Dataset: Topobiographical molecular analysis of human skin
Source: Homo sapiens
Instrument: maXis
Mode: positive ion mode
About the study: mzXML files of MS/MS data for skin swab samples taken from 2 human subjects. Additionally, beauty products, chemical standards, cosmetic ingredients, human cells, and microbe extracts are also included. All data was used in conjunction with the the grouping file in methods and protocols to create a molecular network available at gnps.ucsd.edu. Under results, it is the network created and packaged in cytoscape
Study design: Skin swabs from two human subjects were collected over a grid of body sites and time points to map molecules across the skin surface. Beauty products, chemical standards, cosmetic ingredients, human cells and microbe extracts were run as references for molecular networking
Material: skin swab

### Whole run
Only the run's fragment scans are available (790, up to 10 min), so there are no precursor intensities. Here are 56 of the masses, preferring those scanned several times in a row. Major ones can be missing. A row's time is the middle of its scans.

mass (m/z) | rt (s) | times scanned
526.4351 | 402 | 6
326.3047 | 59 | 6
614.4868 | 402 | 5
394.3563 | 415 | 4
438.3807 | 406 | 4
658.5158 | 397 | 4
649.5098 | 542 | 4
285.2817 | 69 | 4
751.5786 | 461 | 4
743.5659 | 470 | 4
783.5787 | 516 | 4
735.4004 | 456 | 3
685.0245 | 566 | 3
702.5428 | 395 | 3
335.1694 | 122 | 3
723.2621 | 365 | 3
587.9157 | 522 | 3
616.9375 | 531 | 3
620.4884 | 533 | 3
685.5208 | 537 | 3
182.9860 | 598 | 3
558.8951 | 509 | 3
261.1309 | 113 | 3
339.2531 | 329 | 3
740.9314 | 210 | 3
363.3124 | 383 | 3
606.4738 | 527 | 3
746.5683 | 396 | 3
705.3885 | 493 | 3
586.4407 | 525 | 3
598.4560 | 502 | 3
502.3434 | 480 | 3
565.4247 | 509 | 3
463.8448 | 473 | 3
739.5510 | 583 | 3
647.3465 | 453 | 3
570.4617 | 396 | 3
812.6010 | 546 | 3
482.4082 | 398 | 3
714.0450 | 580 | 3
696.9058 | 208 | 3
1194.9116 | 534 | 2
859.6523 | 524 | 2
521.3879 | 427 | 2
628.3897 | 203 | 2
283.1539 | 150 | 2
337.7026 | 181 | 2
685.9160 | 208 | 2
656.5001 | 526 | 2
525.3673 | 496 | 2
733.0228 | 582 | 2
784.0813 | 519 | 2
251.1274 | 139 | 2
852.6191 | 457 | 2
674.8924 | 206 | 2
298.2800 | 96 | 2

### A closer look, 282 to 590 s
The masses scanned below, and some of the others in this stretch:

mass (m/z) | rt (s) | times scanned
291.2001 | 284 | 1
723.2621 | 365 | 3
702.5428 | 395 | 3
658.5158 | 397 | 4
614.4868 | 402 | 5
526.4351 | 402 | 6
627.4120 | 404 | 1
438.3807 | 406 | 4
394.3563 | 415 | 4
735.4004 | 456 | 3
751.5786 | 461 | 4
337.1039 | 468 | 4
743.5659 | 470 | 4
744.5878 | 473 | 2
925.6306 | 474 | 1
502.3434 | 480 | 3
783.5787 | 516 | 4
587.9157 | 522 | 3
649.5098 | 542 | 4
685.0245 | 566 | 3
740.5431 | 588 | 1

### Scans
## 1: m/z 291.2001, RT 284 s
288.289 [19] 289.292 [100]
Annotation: Ion formula probably C15H31O3S+. This scan alone may not settle the call. Some main peaks are unassigned, so the spectrum may be mixed.

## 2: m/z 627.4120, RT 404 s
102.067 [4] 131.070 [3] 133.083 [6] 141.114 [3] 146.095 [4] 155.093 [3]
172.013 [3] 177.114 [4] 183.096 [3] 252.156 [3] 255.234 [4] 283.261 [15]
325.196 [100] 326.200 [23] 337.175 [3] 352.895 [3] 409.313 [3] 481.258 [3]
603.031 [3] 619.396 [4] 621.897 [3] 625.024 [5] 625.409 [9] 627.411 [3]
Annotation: Ion C32H60NaO10+, likely [2M+Na]+ of C16H30O5; structure open. This ion alone may not settle the call. (p = 0.72).
Fragment ions: 627.411 C32H60NaO10+ precursor | 283.261 C18H35O2+

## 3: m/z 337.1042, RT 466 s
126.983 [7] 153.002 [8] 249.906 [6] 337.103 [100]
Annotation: Ion formula C18H18NaO5+; adduct and structure open. This ion alone may not settle the call.

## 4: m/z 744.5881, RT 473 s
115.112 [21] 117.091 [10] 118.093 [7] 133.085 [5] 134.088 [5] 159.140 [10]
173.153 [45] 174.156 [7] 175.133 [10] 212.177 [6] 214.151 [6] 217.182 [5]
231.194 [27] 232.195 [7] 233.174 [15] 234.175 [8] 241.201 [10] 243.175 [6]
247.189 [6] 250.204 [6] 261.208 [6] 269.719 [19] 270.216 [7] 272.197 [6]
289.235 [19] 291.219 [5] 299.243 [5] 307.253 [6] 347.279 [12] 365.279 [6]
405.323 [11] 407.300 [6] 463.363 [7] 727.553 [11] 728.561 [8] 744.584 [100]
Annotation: Ion formula probably C38H82NO12+. This scan alone may not settle the call. (p = 0.80).
Fragment ions: 744.584 C38H82NO12+ precursor | 727.553 C38H79O12+ loss of NH3 | 407.300 C21H43O7+ | 365.279 C26H37O+ | 347.279 C19H39O5+ | 289.235 C16H33O4+ | 247.189 C13H27O4+ | 243.175 C17H23O+ | 233.174 C12H25O4+ | 231.194 C13H27O3+ | 175.133 C9H19O3+ | 173.153 C10H21O2+ | 133.085 C6H13O3+ | 117.091 C6H13O2+ | 115.112 C7H15O+

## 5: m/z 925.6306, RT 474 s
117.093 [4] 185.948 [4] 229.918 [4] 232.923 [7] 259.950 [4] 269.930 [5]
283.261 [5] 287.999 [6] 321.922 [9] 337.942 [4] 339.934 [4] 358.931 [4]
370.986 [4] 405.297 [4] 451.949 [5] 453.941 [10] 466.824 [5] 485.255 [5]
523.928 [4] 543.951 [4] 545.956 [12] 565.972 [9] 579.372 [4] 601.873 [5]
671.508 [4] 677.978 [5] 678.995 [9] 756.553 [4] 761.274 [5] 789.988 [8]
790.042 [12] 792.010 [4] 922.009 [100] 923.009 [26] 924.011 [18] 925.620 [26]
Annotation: Ion formula probably C46H94KO15+. This ion alone may not settle the call. Some main peaks are unassigned, so the spectrum may be mixed.

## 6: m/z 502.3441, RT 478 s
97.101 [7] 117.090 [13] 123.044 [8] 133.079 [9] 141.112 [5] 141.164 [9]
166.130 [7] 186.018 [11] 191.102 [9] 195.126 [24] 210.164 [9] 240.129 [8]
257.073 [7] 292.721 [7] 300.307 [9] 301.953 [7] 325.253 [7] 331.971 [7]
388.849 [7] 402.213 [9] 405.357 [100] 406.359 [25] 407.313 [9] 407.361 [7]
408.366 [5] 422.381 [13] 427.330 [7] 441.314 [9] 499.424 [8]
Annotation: Ion formula probably C23H52NO8S+. (p = 0.90). Class: Organic sulfuric acids and derivatives. This scan alone may not settle the call.
Fragment ions: 407.313 C22H47O4S+ loss of CH5NO4 | 405.357 C23H49O5+ loss of H3NO3S | 402.213 C16H36NO8S+ | 325.253 C20H37OS+ | 141.164 C10H21+ | 123.044 C7H7O2+ | 117.090 C6H13O2+ | 97.101 C7H13+

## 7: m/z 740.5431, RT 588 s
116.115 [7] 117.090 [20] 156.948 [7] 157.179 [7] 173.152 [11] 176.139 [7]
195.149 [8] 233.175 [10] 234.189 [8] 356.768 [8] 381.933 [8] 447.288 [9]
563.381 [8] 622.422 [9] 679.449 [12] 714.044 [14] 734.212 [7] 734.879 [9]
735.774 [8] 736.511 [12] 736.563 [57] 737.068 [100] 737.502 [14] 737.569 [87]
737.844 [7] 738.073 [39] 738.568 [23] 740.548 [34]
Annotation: Ion formula probably C38H79NO10P+. This ion alone may not settle the call. Some main peaks are unassigned, so the spectrum may be mixed.

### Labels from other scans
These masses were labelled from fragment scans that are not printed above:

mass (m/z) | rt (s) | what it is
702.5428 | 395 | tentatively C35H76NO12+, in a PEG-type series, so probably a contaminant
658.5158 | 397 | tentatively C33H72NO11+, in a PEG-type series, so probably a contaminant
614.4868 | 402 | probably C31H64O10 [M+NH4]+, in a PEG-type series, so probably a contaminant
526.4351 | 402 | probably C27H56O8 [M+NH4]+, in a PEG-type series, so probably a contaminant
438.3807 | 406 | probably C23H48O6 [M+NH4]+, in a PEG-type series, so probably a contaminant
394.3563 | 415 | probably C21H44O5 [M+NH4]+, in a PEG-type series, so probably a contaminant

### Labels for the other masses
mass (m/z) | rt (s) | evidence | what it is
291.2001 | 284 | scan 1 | tentatively C15H31O3S+ (the spectrum may be mixed)
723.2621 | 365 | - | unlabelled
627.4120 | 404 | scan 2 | probably C16H30O5 [2M+Na]+
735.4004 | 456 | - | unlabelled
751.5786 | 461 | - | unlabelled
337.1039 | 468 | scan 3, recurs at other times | probably C18H18NaO5+ (perhaps background, or a peak's tail)
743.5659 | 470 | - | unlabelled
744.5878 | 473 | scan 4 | tentatively C38H82NO12+
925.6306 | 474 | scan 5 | tentatively C46H94KO15+ (the spectrum may be mixed)
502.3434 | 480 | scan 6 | tentatively C23H52NO8S+
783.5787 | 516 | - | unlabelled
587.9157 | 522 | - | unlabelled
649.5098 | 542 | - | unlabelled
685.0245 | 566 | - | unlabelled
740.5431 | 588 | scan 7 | tentatively C38H79NO10P+ (the spectrum may be mixed)